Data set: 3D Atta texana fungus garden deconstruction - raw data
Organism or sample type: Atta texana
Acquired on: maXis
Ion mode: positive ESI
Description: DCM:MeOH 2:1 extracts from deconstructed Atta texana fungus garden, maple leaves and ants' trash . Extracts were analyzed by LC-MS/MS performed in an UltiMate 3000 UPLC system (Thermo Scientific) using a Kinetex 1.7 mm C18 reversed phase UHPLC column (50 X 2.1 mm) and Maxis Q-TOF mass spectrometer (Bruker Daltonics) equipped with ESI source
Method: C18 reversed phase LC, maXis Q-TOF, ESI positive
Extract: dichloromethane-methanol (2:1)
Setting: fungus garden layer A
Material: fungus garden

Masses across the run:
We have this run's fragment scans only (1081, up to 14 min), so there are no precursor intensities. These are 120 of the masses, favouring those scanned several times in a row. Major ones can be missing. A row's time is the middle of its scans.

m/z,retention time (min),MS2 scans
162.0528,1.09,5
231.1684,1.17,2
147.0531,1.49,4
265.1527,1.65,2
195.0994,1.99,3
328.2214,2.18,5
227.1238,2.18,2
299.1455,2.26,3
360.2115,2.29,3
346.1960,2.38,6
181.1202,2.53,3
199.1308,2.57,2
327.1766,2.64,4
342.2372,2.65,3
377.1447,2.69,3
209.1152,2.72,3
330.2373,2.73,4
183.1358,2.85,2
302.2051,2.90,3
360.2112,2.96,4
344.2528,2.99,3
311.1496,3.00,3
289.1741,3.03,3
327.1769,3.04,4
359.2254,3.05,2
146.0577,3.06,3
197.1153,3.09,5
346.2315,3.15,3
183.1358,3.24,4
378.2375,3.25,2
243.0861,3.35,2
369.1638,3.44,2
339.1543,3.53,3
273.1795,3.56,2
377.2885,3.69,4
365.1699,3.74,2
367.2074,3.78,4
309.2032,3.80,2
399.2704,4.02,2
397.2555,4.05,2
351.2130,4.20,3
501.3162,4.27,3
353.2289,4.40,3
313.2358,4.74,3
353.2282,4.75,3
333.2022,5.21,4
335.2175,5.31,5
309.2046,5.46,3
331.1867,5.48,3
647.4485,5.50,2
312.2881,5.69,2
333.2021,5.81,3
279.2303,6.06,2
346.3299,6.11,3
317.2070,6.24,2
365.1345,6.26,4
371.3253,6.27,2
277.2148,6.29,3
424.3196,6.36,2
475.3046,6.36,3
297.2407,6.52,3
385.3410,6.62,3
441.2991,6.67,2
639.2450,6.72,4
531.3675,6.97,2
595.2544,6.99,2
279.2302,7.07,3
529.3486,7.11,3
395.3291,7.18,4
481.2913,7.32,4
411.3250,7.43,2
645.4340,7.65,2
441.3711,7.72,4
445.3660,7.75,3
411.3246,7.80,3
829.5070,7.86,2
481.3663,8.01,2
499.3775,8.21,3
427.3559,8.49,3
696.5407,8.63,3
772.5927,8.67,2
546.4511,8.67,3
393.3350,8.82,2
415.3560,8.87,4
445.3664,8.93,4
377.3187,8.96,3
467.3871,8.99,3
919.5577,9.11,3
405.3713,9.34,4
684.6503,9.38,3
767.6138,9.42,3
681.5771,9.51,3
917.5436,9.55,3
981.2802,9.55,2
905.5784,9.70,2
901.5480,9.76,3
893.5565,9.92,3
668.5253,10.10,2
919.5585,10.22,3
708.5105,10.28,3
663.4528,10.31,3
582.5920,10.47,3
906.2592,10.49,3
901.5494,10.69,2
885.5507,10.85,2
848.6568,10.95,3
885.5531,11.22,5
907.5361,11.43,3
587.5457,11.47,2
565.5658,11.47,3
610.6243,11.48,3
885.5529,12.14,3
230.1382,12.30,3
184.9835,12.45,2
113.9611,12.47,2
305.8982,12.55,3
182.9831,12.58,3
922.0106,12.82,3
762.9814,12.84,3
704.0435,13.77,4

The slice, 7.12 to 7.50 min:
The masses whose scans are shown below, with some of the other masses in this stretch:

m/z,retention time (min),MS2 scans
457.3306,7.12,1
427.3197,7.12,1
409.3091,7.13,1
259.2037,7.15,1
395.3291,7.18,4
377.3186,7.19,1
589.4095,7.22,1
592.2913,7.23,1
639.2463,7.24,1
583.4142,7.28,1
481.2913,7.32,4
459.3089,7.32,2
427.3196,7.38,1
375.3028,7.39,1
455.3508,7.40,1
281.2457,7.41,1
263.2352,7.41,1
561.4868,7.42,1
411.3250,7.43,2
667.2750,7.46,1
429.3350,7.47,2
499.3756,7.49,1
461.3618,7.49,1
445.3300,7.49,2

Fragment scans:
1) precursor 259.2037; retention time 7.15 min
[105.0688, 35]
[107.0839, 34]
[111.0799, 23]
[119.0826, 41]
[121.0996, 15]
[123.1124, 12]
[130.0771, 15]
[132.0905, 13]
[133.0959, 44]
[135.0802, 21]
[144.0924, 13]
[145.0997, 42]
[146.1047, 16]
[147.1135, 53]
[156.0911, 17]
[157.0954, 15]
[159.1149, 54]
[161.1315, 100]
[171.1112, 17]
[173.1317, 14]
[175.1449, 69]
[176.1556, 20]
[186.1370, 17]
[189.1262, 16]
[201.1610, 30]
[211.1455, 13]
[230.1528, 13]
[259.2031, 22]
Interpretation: Best ion formula, uncertain: C18H27O+. A better scan would help confirm this. Some main peaks are unassigned, so the spectrum may be mixed.

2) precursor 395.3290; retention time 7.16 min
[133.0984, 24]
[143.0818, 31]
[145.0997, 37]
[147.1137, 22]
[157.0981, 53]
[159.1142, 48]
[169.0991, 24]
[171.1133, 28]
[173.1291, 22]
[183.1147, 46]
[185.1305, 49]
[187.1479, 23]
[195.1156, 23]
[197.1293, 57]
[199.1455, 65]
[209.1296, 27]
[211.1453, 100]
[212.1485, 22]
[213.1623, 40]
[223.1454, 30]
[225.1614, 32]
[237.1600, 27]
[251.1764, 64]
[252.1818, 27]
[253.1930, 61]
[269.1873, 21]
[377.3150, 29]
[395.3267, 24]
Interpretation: Best ion formula, uncertain: C28H43O+. This ion alone may not settle the call. Some main peaks are unassigned, so the spectrum may be mixed.

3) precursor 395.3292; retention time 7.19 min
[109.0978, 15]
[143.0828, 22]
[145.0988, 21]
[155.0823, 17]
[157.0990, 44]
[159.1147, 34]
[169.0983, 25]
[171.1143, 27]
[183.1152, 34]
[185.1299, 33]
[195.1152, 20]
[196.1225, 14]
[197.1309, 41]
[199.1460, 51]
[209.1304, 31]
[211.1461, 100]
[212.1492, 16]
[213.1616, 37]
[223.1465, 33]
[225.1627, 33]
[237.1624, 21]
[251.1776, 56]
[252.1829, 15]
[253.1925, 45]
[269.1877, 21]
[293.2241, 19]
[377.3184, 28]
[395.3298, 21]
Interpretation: Best ion formula, uncertain: C28H43O+. This ion alone may not settle the call.

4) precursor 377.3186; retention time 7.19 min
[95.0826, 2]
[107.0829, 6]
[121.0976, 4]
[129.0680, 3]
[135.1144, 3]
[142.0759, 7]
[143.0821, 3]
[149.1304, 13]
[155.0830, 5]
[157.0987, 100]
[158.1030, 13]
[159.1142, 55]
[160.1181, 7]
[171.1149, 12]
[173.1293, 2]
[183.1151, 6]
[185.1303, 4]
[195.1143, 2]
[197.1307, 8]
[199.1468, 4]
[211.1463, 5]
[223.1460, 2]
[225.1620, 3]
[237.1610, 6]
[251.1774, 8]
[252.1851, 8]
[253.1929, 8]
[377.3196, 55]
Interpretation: Best ion formula, uncertain: C28H41+. A better scan would help confirm this. Some main peaks are unassigned, so the spectrum may be mixed.

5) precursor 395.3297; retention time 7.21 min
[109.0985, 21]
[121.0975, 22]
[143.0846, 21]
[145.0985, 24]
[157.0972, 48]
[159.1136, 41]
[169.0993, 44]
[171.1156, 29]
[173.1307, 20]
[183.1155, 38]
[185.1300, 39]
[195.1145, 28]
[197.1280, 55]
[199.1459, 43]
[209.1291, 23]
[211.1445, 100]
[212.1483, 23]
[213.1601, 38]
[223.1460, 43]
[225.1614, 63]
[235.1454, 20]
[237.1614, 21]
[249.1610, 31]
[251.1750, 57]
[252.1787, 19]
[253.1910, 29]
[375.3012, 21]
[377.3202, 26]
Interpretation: Best ion formula, uncertain: C28H43O+. This ion alone may not settle the call. Some main peaks are unassigned, so the spectrum may be mixed.

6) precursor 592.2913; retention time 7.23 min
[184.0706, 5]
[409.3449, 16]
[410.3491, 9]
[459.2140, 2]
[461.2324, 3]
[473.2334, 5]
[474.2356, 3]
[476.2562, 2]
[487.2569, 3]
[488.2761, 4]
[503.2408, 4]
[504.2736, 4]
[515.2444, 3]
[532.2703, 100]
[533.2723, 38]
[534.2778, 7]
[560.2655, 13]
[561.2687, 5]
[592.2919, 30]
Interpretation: C35H38N5O4+; most likely C35H37N5O4 as [M+H]+. No structure assigned. Confidence 0.73. Class: Tetrapyrroles and derivatives.
Peak formulas, by exact mass: 592.2919 = C35H38N5O4+ precursor | 560.2655 = C34H34N5O3+ (CH4O lost) | 532.2703 = C33H34N5O2+ (C2H4O2 lost) | 473.2334 = C31H29N4O+ (C4H9NO3 lost) | 184.0706 = C7H10N3O3+

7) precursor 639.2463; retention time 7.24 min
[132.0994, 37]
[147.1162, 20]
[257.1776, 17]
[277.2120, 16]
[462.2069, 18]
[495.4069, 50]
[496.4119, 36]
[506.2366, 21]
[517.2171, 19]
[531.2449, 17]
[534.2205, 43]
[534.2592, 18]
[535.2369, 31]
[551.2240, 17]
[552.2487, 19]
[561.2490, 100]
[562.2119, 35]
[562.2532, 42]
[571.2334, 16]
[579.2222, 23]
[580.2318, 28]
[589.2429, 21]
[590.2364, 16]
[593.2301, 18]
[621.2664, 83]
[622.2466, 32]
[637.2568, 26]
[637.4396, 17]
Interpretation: Best ion formula, uncertain: C35H35N4O8+. A better scan would help confirm this.

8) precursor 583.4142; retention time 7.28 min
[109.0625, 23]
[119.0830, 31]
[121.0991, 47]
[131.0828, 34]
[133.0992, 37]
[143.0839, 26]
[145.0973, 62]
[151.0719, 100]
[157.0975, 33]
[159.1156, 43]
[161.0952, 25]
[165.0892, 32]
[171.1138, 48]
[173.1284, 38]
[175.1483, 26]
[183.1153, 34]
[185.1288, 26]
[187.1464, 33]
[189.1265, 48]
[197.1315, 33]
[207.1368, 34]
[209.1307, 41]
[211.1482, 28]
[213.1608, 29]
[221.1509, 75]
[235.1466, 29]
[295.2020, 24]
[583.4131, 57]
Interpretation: Best ion formula, uncertain: C40H55O3+. This ion alone may not settle the call. Some main peaks are unassigned, so the spectrum may be mixed.

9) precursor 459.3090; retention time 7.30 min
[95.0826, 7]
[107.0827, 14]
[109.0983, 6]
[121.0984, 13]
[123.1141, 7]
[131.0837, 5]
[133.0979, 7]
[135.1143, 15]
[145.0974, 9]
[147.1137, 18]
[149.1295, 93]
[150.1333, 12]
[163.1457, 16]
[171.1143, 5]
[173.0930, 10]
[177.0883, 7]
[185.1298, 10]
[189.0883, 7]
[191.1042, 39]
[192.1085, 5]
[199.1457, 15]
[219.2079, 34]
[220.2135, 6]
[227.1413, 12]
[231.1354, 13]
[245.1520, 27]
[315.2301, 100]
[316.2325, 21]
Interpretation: Best ion formula, uncertain: C28H43O5+. A better scan would help confirm this. Some main peaks are unassigned, so the spectrum may be mixed.

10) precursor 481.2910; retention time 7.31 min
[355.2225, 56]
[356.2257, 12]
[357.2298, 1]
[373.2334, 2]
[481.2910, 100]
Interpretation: C28H42NaO5+; most likely C28H42O5 as [M+Na]+. No structure assigned. Confidence 0.84. Class: Prenol lipids.
Peak formulas, by exact mass: 481.2910 = C28H42NaO5+ precursor | 373.2334 = C21H34NaO4+ (C7H8O lost) | 355.2225 = C21H32NaO3+ (C7H10O2 lost)

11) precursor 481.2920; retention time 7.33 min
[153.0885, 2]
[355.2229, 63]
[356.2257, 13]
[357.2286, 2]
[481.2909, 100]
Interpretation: C28H42NaO5+; most likely C28H42O5 as [M+Na]+. No structure assigned. Confidence 0.79.
Peak formulas, by exact mass: 481.2909 = C28H42NaO5+ precursor | 355.2229 = C21H32NaO3+ (C7H10O2 lost)

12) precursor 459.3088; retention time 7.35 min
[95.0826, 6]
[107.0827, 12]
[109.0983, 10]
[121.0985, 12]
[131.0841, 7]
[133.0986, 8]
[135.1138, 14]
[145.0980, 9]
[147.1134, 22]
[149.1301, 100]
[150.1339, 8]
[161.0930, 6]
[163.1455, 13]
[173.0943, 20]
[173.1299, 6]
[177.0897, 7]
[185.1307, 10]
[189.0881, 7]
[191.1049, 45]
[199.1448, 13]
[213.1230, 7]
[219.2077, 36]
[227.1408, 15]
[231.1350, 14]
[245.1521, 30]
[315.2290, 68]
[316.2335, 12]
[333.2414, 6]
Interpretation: Comes out with scan 10, and together they fit one molecule, C28H42O5, as [M+Na]+ there and [M+H]+ here. That would make the ion C28H43O5+.

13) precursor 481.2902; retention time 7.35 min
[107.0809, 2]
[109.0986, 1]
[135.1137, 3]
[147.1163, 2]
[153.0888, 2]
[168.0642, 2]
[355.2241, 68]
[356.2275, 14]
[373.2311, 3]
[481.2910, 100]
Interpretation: C28H42NaO5+; most likely C28H42O5 as [M+Na]+. No structure assigned. Confidence 0.80. Class: Prenol lipids.
Peak formulas, by exact mass: 481.2910 = C28H42NaO5+ precursor | 355.2241 = C21H32NaO3+ (C7H10O2 lost)

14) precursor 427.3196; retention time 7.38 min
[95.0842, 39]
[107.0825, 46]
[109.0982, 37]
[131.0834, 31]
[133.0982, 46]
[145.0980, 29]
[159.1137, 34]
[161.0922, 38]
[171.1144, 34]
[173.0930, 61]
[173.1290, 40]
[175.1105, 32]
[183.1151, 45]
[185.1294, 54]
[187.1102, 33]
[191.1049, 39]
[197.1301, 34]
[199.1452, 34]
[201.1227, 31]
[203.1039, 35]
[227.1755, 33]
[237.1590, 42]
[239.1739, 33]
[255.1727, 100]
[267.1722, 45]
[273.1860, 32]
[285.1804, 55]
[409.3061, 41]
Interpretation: Ion formula C28H43O3+; adduct and structure open. A better scan would help confirm this. Some main peaks are unassigned, so the spectrum may be mixed.

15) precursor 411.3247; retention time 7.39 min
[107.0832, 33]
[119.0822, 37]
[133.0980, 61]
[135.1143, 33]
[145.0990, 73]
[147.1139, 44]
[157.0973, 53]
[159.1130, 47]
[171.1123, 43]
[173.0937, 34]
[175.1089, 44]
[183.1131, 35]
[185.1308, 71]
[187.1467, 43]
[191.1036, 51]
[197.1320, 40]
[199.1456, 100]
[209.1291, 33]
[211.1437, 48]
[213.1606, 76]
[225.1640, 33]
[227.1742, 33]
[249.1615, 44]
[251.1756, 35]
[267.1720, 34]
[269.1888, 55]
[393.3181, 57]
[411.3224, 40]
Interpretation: Ion formula C28H43O2+; adduct and structure open. A better scan would help confirm this. Some main peaks are unassigned, so the spectrum may be mixed.

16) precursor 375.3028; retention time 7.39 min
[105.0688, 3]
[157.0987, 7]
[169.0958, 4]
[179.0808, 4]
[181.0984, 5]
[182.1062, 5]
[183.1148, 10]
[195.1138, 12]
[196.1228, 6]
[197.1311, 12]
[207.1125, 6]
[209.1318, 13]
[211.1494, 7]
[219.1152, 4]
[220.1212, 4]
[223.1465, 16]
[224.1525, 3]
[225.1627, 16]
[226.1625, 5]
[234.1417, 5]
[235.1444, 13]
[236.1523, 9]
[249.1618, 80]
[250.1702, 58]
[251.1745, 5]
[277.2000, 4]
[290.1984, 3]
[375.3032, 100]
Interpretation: Best ion formula, uncertain: C28H39+. A better scan would help confirm this.

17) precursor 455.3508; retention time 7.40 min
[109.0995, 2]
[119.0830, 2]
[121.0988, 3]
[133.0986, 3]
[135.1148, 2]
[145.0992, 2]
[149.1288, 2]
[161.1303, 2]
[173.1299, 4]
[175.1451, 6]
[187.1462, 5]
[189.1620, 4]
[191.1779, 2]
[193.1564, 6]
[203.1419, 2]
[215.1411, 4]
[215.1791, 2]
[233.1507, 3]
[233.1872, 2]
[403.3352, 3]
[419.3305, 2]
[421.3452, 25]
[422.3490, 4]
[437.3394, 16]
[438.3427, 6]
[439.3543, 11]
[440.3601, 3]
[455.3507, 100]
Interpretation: Ion formula C30H47O3+; adduct and structure open. A better scan would help confirm this.

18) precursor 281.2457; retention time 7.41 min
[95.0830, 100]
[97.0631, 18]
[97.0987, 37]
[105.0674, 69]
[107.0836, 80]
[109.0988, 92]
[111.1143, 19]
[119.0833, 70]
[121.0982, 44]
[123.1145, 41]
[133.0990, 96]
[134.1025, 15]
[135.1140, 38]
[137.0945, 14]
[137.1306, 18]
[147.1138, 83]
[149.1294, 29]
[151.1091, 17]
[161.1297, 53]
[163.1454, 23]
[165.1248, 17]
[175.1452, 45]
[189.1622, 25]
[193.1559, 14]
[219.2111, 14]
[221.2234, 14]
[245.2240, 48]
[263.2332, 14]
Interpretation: Best ion formula, uncertain: C18H33O2+. A better scan would help confirm this. Some main peaks are unassigned, so the spectrum may be mixed.

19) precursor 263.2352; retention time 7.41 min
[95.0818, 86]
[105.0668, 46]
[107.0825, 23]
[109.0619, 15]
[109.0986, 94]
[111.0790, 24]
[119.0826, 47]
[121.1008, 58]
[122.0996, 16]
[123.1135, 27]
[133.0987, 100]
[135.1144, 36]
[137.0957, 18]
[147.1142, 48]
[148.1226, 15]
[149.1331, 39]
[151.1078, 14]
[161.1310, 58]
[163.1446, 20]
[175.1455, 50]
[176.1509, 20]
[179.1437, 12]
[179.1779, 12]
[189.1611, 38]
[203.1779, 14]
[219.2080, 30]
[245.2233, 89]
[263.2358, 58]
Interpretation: Best ion formula, uncertain: C18H31O+. A better scan would help confirm this. Some main peaks are unassigned, so the spectrum may be mixed.

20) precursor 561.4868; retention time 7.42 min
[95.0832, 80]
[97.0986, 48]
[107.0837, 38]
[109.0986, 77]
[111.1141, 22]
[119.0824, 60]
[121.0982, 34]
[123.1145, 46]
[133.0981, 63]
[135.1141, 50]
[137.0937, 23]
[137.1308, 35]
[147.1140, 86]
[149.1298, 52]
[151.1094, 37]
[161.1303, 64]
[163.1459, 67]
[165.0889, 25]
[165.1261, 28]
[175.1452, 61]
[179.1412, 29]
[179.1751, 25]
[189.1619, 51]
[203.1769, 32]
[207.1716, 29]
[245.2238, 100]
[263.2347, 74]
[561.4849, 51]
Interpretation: Ion formula C36H65O4+; adduct and structure open. A better scan would help confirm this. Some main peaks are unassigned, so the spectrum may be mixed.

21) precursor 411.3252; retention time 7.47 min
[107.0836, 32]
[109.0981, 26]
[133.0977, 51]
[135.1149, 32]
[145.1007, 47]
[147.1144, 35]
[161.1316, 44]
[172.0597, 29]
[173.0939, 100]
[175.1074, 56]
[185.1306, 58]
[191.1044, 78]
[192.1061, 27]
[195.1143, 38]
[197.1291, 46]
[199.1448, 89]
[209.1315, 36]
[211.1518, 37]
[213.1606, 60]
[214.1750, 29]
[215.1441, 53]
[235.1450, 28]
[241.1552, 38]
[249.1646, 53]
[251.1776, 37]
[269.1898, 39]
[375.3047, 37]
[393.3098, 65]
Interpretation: Best ion formula, uncertain: C28H43O2+. Some main peaks are unassigned, so the spectrum may be mixed.

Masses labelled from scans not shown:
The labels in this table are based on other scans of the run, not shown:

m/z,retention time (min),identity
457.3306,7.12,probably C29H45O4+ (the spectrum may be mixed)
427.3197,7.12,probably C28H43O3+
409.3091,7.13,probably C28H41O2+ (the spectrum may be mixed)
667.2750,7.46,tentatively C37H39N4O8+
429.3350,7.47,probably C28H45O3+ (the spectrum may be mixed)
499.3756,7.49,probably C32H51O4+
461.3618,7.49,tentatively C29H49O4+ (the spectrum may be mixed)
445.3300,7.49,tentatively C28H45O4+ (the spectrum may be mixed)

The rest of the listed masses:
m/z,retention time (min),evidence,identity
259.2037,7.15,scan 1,tentatively C18H27O+ (the spectrum may be mixed)
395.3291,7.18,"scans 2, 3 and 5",tentatively C28H43O+ (the spectrum may be mixed)
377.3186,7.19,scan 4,tentatively C28H41+ (the spectrum may be mixed)
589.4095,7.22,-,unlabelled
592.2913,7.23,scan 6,probably C35H37N5O4 [M+H]+
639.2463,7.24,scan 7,tentatively C35H35N4O8+
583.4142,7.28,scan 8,tentatively C40H55O3+ (the spectrum may be mixed)
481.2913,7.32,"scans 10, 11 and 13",probably C28H42O5 [M+Na]+
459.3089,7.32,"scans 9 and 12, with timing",probably [M+H]+ of the molecule that gives 481.2913 (C28H42O5)
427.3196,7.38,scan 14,probably C28H43O3+ (the spectrum may be mixed)
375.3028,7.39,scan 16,tentatively C28H39+
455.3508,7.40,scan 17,probably C30H47O3+
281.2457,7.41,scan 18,tentatively C18H33O2+ (the spectrum may be mixed)
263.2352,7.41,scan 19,tentatively C18H31O+ (the spectrum may be mixed)
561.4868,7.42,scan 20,probably C36H65O4+ (the spectrum may be mixed)
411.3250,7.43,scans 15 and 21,probably C28H43O2+ (the spectrum may be mixed)

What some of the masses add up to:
- At 7.32 min, 2 masses probably come from one molecule, C28H42O5: 481.2913 [M+Na]+ and 459.3089 [M+H]+.